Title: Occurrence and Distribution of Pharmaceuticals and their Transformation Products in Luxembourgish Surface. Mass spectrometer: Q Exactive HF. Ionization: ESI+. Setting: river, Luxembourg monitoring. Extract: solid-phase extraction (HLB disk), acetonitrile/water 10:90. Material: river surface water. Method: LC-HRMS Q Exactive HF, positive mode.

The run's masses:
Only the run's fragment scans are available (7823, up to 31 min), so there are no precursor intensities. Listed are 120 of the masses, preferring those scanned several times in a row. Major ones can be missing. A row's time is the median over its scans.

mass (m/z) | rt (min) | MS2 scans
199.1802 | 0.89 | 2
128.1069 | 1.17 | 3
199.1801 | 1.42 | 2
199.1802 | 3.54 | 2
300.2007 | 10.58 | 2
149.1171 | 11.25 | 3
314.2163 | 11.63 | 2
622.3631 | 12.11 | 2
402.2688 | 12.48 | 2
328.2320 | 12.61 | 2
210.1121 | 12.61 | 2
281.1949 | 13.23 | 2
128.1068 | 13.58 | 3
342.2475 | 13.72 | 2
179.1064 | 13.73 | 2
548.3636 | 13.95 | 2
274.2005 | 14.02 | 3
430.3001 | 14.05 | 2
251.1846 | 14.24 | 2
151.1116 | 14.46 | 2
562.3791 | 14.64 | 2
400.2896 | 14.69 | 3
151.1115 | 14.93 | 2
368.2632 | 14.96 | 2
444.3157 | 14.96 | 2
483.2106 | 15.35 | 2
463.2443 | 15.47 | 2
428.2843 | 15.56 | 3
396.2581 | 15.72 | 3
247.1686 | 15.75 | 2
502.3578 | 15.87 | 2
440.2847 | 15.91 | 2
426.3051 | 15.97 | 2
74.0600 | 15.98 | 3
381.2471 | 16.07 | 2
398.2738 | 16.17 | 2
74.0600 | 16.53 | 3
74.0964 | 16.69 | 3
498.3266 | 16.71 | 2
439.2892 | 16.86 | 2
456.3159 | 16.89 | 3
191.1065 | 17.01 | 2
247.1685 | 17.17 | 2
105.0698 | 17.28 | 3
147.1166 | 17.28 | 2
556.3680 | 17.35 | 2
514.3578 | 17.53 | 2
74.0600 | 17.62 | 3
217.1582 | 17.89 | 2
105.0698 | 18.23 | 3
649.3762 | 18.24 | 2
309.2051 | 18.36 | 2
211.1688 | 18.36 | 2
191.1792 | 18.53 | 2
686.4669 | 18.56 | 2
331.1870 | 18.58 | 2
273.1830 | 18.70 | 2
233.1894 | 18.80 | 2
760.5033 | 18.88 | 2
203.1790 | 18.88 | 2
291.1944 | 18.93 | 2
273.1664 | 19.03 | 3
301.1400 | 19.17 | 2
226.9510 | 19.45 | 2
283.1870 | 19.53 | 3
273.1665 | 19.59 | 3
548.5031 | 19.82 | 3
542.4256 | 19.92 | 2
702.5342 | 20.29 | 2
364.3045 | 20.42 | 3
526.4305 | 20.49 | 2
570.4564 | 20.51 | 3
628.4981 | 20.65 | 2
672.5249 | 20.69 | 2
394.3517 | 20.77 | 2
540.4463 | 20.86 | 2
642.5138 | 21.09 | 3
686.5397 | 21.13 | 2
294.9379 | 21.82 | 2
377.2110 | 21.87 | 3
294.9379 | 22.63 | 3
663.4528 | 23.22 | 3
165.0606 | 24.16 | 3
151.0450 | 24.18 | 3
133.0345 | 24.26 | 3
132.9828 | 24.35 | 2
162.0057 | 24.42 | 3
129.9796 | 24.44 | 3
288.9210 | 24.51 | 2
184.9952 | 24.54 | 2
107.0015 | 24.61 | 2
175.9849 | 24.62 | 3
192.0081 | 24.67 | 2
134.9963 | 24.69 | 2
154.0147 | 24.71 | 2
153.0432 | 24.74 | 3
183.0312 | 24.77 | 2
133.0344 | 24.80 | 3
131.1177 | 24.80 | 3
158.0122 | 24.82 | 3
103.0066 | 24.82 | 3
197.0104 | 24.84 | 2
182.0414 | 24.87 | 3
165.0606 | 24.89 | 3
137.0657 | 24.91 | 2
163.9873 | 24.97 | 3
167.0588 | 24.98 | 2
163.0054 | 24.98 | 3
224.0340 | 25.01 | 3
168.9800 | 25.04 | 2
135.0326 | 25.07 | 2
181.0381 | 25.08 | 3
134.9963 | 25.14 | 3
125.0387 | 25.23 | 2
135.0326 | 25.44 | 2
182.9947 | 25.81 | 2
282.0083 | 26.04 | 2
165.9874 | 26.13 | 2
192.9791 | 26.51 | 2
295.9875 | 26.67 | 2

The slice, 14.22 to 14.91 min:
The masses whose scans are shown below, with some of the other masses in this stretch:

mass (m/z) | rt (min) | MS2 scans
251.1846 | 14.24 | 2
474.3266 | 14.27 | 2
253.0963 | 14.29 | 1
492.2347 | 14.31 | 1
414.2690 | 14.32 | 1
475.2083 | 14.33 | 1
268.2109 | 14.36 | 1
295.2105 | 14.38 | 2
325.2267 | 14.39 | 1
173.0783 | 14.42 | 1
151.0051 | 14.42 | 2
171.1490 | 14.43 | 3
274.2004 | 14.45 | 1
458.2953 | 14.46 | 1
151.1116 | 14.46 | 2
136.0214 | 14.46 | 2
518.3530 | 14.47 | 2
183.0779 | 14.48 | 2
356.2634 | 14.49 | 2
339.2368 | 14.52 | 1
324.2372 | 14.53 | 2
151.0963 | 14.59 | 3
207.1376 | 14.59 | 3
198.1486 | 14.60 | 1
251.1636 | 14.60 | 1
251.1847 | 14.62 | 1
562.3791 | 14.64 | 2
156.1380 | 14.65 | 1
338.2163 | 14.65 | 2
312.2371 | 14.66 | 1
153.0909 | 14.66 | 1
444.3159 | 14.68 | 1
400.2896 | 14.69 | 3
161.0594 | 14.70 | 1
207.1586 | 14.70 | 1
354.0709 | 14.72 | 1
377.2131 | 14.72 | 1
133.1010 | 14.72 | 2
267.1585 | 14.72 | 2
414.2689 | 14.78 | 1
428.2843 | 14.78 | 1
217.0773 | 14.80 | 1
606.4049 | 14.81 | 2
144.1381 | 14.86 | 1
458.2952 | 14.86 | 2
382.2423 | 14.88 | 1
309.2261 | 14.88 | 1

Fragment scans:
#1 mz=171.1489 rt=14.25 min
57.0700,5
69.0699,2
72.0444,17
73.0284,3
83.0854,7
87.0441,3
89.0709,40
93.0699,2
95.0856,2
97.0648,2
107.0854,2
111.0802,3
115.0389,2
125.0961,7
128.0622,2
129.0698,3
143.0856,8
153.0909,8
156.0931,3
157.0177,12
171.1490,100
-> Tentatively 3-Cyclohexyl-1,1-dimethylurea, CN(C)C(=O)NC1CCCCC1 or a related isomer (C9H18N2O, [M+H]+). Estimated probability 0.56.
Assigned peaks:
- 57.0700 C4H9+ (loss of C5H10N2O)
- 69.0699 C5H9+ (loss of C4H10N2O)
- 72.0444 C3H6NO+ (loss of C6H13N)
- 83.0854 C6H11+ (loss of C3H8N2O)
- 89.0709 C3H9N2O+ (loss of C6H10)
- 93.0699 C7H9+
- 95.0856 C7H11+ (loss of C2H8N2O)
- 97.0648 C6H9O+ (loss of C3H10N2)
- 107.0854 C8H11+
- 111.0802 C7H11O+ (loss of C2H8N2)
- 125.0961 C8H13O+ (loss of CH6N2)
- 171.1490 C9H19N2O+ (precursor)
Structure candidates for C9H18N2O [M+H]+, most likely first:
- 0.29 3-Cyclohexyl-1,1-dimethylurea, CN(C)C(=O)NC1CCCCC1
- 0.71 none of these

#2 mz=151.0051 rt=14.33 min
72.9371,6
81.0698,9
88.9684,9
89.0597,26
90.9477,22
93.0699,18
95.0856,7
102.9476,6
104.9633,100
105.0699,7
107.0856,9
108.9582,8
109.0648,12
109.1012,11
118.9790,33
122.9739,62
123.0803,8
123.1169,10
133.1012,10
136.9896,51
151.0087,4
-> Reads as inorganic or metal-containing ion. Estimated probability 0.80.

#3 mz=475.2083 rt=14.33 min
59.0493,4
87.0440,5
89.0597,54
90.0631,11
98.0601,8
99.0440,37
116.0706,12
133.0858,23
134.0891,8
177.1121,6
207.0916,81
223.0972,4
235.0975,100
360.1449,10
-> C25H27N6O4+; most likely C25H26N6O4 as [M+H]+. No structure assigned. Estimated probability 0.94.
Assigned peaks:
- 59.0493 C3H7O+
- 87.0440 C4H7O2+
- 98.0601 C5H8NO+
- 99.0440 C5H7O2+
- 116.0706 C5H10NO2+
- 207.0916 C14H11N2+
- 360.1449 C20H18N5O2+ (loss of C5H9NO2)

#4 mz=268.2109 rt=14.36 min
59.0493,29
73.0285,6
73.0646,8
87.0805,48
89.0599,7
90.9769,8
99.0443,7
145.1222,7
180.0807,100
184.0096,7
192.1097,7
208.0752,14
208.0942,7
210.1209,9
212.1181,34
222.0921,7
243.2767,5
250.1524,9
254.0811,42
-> Small ions: 59.0493 C3H7O+.

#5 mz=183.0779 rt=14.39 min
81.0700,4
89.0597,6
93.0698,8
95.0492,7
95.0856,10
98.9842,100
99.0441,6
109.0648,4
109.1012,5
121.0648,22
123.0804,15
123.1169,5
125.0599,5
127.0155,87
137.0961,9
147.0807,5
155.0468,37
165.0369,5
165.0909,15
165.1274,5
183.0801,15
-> Composition C11H12NaO+; not identified further. Another ion of the same compound would help confirm this. Estimated probability 0.96.
Assigned peaks:
- 81.0700 C6H9+ (loss of C5H3NaO)
- 93.0698 C7H9+ (loss of C4H3NaO)
- 95.0492 C6H7O+ (loss of C5H5Na)
- 95.0856 C7H11+ (loss of C4HNaO)
- 109.0648 C7H9O+ (loss of C4H3Na)
- 121.0648 C8H9O+ (loss of C3H3Na)
- 123.0804 C8H11O+ (loss of C3HNa)
- 127.0155 C7H4NaO+ (loss of C4H8)
- 147.0807 C10H11O+ (loss of CHNa)
- 155.0468 C9H8NaO+ (loss of C2H4)
- 183.0801 C11H12NaO+ (precursor)

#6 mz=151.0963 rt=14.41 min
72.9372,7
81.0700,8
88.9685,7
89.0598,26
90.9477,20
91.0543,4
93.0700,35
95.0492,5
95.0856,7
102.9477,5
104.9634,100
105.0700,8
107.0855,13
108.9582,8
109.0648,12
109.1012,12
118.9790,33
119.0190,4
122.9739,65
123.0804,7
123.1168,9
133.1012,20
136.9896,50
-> C6H15O4+; most likely C6H14O4 as [M+H]+. No structure assigned. Much of the strong signal is not assigned to this ion.

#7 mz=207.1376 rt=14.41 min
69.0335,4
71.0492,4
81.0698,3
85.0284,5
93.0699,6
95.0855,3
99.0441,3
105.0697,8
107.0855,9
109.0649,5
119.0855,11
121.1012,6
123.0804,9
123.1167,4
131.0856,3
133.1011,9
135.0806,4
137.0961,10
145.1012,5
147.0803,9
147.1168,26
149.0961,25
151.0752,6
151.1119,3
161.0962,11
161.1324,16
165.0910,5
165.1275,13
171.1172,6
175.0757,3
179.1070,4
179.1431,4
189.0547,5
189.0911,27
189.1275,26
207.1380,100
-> C13H19O2+; most likely C13H18O2 as [M+H]+. No structure assigned. Estimated probability 0.77.
Assigned peaks:
- 69.0335 C4H5O+ (loss of C9H14O)
- 71.0492 C4H7O+ (loss of C9H12O)
- 81.0698 C6H9+ (loss of C7H10O2)
- 85.0284 C4H5O2+ (loss of C9H14)
- 93.0699 C7H9+ (loss of C6H10O2)
- 95.0855 C7H11+ (loss of C6H8O2)
- 99.0441 C5H7O2+ (loss of C8H12)
- 105.0697 C8H9+ (loss of C5H10O2)
- 107.0855 C8H11+ (loss of C5H8O2)
- 109.0649 C7H9O+ (loss of C6H10O)
- 119.0855 C9H11+ (loss of C4H8O2)
- 121.1012 C9H13+ (loss of C4H6O2)
- 123.0804 C8H11O+ (loss of C5H8O)
- 123.1167 C9H15+ (loss of C4H4O2)
- 131.0856 C10H11+ (loss of C3H8O2)
- 133.1011 C10H13+ (loss of C3H6O2)
- 135.0806 C9H11O+ (loss of C4H8O)
- 137.0961 C9H13O+ (loss of C4H6O)
- 145.1012 C11H13+ (loss of C2H6O2)
- 147.0803 C10H11O+ (loss of C3H8O)
- 147.1168 C11H15+ (loss of C2H4O2)
- 149.0961 C10H13O+ (loss of C3H6O)
- 151.0752 C9H11O2+ (loss of C4H8)
- 151.1119 C10H15O+ (loss of C3H4O)
- 161.0962 C11H13O+ (loss of C2H6O)
- 161.1324 C12H17+ (loss of CH2O2)
- 165.0910 C10H13O2+ (loss of C3H6)
- 165.1275 C11H17O+ (loss of C2H2O)
- 171.1172 C13H15+ (loss of 2 H2O)
- 179.1070 C11H15O2+ (loss of C2H4)
- 179.1431 C12H19O+ (loss of CO)
- 189.1275 C13H17O+ (loss of H2O)
- 207.1380 C13H19O2+ (precursor)
Structure candidates for C13H18O2 [M+H]+, most likely first:
- 0.07 4-Oxo-b-ionone, CC(=O)C=CC1=C(C)C(=O)CCC1(C)C
- 0.06 CC1=CCC2(O1)C(C)=CC(=O)CC2(C)C
- 0.05 3,5,5-trimethyl-4-[(E)-3-oxobut-1-enyl]cyclohex-3-en-1-one, CC(=O)C=CC1=C(C)CC(=O)CC1(C)C
- 0.82 none of these

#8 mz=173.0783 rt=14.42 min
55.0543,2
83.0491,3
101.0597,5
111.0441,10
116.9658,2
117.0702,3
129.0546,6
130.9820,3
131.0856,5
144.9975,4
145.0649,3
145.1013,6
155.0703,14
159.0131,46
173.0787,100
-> Best ion formula, uncertain: C6H14NaO4+. This spectrum alone may not be enough to confirm it.

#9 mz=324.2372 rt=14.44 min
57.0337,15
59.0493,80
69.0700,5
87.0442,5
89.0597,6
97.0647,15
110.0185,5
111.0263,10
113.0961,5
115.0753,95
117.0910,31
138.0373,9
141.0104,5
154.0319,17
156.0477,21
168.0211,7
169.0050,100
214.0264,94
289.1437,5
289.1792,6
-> Best ion formula, uncertain: C15H34NO6+. Estimated probability 0.69.
Assigned peaks:
- 57.0337 C3H5O+
- 59.0493 C3H7O+
- 69.0700 C5H9+
- 87.0442 C4H7O2+
- 89.0597 C4H9O2+
- 97.0647 C6H9O+
- 113.0961 C7H13O+
- 115.0753 C6H11O2+
- 117.0910 C6H13O2+

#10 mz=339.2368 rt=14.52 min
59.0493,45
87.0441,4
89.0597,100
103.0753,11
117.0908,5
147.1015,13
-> C16H35O7+; most likely C16H34O7 as [M+H]+. No structure assigned. Estimated probability 0.96. Class: Organooxygen compounds.
Assigned peaks:
- 59.0493 C3H7O+
- 87.0441 C4H7O2+
- 89.0597 C4H9O2+
- 103.0753 C5H11O2+
- 117.0908 C6H13O2+
- 147.1015 C7H15O3+ (loss of C9H20O4)

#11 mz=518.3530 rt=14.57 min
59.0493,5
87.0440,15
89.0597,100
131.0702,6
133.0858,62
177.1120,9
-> C23H52NO11+; most likely C23H48O11 as [M+NH4]+. No structure assigned. Estimated probability 0.97.
Assigned peaks:
- 59.0493 C3H7O+
- 87.0440 C4H7O2+
- 89.0597 C4H9O2+
- 131.0702 C6H11O3+
- 133.0858 C6H13O3+
- 177.1120 C8H17O4+

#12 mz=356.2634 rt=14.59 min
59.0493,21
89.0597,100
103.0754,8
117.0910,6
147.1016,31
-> Appears at about the same time as scan 10, and together they fit one molecule, C16H34O7, as [M+H]+ there and [M+NH4]+ here. That would make the ion C16H38NO7+.
Assigned peaks:
- 59.0493 C3H7O+
- 89.0597 C4H9O2+
- 103.0754 C5H11O2+
- 117.0910 C6H13O2+
- 147.1016 C7H15O3+
Structure candidates for C16H34O7 [M+NH4]+, most likely first:
- 0.35 CC(O)COC(C)COC(C)COC(C)COCCOCCO
- 0.13 CC(CO)OCC(C)OCC(C)OCC(C)OCCOCCO (in silico)
- 0.04 CC(COCCO)OCC(C)OCC(C)OCC(C)OCCO
- 0.48 none of these

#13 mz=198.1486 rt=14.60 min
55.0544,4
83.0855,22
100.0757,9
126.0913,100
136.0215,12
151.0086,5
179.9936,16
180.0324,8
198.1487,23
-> Composition C11H20NO2+; not identified further. Estimated probability 1.00.
Assigned peaks:
- 55.0544 C4H7+ (loss of C7H13NO2)
- 83.0855 C6H11+ (loss of C5H9NO2)
- 100.0757 C5H10NO+ (loss of C6H10O)
- 126.0913 C7H12NO+ (loss of C4H8O)
- 198.1487 C11H20NO2+ (precursor)

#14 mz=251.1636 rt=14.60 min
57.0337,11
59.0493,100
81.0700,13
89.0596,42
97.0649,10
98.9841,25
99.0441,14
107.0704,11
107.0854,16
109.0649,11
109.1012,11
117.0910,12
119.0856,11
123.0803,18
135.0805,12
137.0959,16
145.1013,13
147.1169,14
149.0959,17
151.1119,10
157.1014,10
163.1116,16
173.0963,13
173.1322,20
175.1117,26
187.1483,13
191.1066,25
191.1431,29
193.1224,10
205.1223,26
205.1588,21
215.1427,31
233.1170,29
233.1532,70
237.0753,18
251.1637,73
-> Composition C15H23O3+; not identified further. Estimated probability 1.00.
Assigned peaks:
- 57.0337 C3H5O+ (loss of C12H18O2)
- 59.0493 C3H7O+ (loss of C12H16O2)
- 81.0700 C6H9+ (loss of C9H14O3)
- 97.0649 C6H9O+ (loss of C9H14O2)
- 99.0441 C5H7O2+ (loss of C10H16O)
- 107.0704 C4H11O3+ (loss of C11H12)
- 107.0854 C8H11+ (loss of C7H12O3)
- 109.0649 C7H9O+ (loss of C8H14O2)
- 109.1012 C8H13+ (loss of C7H10O3)
- 117.0910 C6H13O2+ (loss of C9H10O)
- 119.0856 C9H11+ (loss of C6H12O3)
- 123.0803 C8H11O+ (loss of C7H12O2)
- 135.0805 C9H11O+ (loss of C6H12O2)
- 137.0959 C9H13O+ (loss of C6H10O2)
- 145.1013 C11H13+ (loss of C4H10O3)
- 147.1169 C11H15+ (loss of C4H8O3)
- 149.0959 C10H13O+ (loss of C5H10O2)
- 151.1119 C10H15O+ (loss of C5H8O2)
- 157.1014 C12H13+
- 163.1116 C11H15O+ (loss of C4H8O2)
- 173.0963 C12H13O+
- 173.1322 C13H17+ (loss of C2H6O3)
- 175.1117 C12H15O+ (loss of C3H8O2)
- 187.1483 C14H19+ (loss of CH2O2 + H2O)
- 191.1066 C12H15O2+ (loss of C3H8O)
- 191.1431 C13H19O+ (loss of C2H4O2)
- 193.1224 C12H17O2+ (loss of C3H6O)
- 205.1223 C13H17O2+ (loss of C2H6O)
- 205.1588 C14H21O+ (loss of CH2O2)
- 215.1427 C15H19O+ (loss of 2 H2O)
- 233.1532 C15H21O2+ (loss of H2O)
- 251.1637 C15H23O3+ (precursor)

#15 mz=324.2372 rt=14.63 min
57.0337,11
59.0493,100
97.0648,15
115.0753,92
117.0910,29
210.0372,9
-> C15H34NO6+; most likely C15H30O6 as [M+NH4]+. No structure assigned. Estimated probability 0.99.
Assigned peaks:
- 57.0337 C3H5O+
- 59.0493 C3H7O+
- 97.0648 C6H9O+
- 115.0753 C6H11O2+
- 117.0910 C6H13O2+

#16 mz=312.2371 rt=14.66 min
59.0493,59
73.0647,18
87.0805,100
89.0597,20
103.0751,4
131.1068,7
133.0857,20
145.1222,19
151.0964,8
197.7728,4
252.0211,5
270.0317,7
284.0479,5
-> Composition C14H34NO6+; not identified further. Estimated probability 0.95.
Assigned peaks:
- 59.0493 C3H7O+
- 73.0647 C4H9O+
- 87.0805 C5H11O+
- 89.0597 C4H9O2+
- 103.0751 C5H11O2+
- 131.1068 C7H15O2+
- 133.0857 C6H13O3+
- 145.1222 C8H17O2+
- 151.0964 C6H15O4+ (loss of C8H19NO2)
Structure candidates for C14H30O6 [M+NH4]+, most likely first:
- 0.13 COCCCCOCCOCCOCCOCCOC
- 0.08 CCCOCCOCCOCCOCCOCCOC
- 0.79 none of these

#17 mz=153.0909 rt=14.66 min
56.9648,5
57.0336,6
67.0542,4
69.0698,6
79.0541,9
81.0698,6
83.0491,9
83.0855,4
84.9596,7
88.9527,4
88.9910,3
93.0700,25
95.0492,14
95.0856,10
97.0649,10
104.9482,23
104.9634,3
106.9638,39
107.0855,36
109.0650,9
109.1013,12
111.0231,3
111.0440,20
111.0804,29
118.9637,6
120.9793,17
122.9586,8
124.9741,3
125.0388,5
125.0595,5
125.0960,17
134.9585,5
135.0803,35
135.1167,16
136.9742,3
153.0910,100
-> Composition C9H13O2+; not identified further. Possibly formed in the source. Estimated probability 0.96.
Assigned peaks:
- 57.0336 C3H5O+ (loss of C6H8O)
- 67.0542 C5H7+ (loss of C4H6O2)
- 69.0698 C5H9+ (loss of C4H4O2)
- 79.0541 C6H7+ (loss of C3H6O2)
- 81.0698 C6H9+ (loss of C3H4O2)
- 83.0491 C5H7O+ (loss of C4H6O)
- 83.0855 C6H11+ (loss of C3H2O2)
- 93.0700 C7H9+ (loss of C2H4O2)
- 95.0492 C6H7O+ (loss of C3H6O)
- 95.0856 C7H11+ (loss of C2H2O2)
- 97.0649 C6H9O+ (loss of C3H4O)
- 107.0855 C8H11+ (loss of CH2O2)
- 109.0650 C7H9O+ (loss of C2H4O)
- 109.1013 C8H13+ (loss of CO2)
- 111.0440 C6H7O2+ (loss of C3H6)
- 111.0804 C7H11O+ (loss of C2H2O)
- 125.0595 C7H9O2+ (loss of C2H4)
- 125.0960 C8H13O+ (loss of CO)
- 135.0803 C9H11O+ (loss of H2O)
- 153.0910 C9H13O2+ (precursor)

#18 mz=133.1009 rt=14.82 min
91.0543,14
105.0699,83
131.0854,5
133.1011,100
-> Composition C10H13+; not identified further. Possibly formed in the source. Estimated probability 1.00.
Assigned peaks:
- 91.0543 C7H7+ (loss of C3H6)
- 105.0699 C8H9+ (loss of C2H4)
- 133.1011 C10H13+ (precursor)

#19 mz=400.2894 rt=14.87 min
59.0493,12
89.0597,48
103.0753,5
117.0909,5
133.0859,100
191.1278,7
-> C18H42NO8+; most likely C18H38O8 as [M+NH4]+. No structure assigned. Estimated probability 0.98.
Assigned peaks:
- 59.0493 C3H7O+
- 89.0597 C4H9O2+
- 103.0753 C5H11O2+
- 117.0909 C6H13O2+
- 133.0859 C6H13O3+
- 191.1278 C9H19O4+
Structure candidates for C18H38O8 [M+NH4]+, most likely first:
- 0.07 CC(O)COC(C)COC(C)COC(C)COCCOCCOCCO (in silico)
- 0.06 CC(CO)OCC(C)OCC(C)OCC(C)OCCOCCOCCO (in silico)
- 0.87 none of these

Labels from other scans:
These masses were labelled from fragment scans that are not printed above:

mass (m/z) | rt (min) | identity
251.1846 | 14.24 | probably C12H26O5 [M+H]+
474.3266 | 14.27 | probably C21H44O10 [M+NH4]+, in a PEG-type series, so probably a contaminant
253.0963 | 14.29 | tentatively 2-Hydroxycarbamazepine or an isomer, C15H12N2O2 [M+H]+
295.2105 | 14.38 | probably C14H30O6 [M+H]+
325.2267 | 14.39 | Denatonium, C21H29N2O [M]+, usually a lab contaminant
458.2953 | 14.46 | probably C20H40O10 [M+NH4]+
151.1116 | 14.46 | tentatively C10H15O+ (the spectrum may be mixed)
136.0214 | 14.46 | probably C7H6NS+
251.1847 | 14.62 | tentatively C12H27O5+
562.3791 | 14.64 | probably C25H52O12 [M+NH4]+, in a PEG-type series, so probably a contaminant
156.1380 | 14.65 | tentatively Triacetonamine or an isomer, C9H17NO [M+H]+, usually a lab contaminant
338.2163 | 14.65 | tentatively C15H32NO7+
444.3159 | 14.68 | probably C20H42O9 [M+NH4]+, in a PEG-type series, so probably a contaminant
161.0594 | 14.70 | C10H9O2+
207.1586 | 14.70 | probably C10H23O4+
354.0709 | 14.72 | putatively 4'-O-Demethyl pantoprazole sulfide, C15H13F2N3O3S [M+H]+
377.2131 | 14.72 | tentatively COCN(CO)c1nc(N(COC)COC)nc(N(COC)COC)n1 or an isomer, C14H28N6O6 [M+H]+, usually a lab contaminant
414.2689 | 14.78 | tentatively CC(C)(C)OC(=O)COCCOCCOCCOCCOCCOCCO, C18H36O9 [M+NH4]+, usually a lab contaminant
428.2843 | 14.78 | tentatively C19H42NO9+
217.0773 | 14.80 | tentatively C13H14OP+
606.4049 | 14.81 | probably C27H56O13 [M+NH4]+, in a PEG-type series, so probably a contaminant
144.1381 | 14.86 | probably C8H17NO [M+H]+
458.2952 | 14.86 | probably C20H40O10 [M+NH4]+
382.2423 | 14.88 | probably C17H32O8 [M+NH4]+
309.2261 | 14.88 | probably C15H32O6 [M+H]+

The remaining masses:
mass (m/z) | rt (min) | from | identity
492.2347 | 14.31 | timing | probably [M+NH4]+ of the molecule that gives 475.2083 (C25H26N6O4)
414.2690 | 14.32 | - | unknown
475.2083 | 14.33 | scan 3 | probably C25H26N6O4 [M+H]+
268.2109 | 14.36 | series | probably an ethoxylated polymer, one of a series with steps of C2H4O
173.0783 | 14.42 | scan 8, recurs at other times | tentatively C6H14NaO4+ (perhaps background, or a peak's tail)
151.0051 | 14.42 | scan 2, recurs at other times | probably an inorganic or metal-containing ion (perhaps background, or a peak's tail)
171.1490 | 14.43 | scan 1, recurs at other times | tentatively 3-Cyclohexyl-1,1-dimethylurea or an isomer, C9H18N2O [M+H]+ (perhaps background, or a peak's tail)
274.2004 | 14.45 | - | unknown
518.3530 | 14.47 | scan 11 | probably C23H48O11 [M+NH4]+, in a PEG-type series, so probably a contaminant
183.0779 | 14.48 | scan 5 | probably C11H12NaO+
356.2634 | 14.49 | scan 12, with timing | probably [M+NH4]+ of the molecule that gives 339.2368 (C16H34O7)
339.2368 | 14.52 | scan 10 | probably C16H34O7 [M+H]+
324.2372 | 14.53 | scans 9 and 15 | probably C15H30O6 [M+NH4]+
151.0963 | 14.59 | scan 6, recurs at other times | probably C6H14O4 [M+H]+ (the spectrum may be mixed) (perhaps background, or a peak's tail)
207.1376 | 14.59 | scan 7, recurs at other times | probably C13H18O2 [M+H]+ (perhaps background, or a peak's tail)
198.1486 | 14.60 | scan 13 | C11H20NO2+
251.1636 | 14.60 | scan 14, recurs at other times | C15H23O3+ (perhaps background, or a peak's tail)
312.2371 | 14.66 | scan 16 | C14H34NO6+, in a PEG-type series, so probably a contaminant
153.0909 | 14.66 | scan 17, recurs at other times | C9H13O2+ (perhaps background, or a peak's tail)
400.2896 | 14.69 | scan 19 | probably C18H38O8 [M+NH4]+, in a PEG-type series, so probably a contaminant
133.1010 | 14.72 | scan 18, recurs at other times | C10H13+ (perhaps background, or a peak's tail)
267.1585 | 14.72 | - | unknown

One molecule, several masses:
- At 14.33 min, 2 masses probably come from one molecule, C25H26N6O4: 475.2083 [M+H]+ and 492.2347 [M+NH4]+.
- At 14.52 min, 2 masses probably come from one molecule, C16H34O7: 339.2368 [M+H]+ and 356.2634 [M+NH4]+.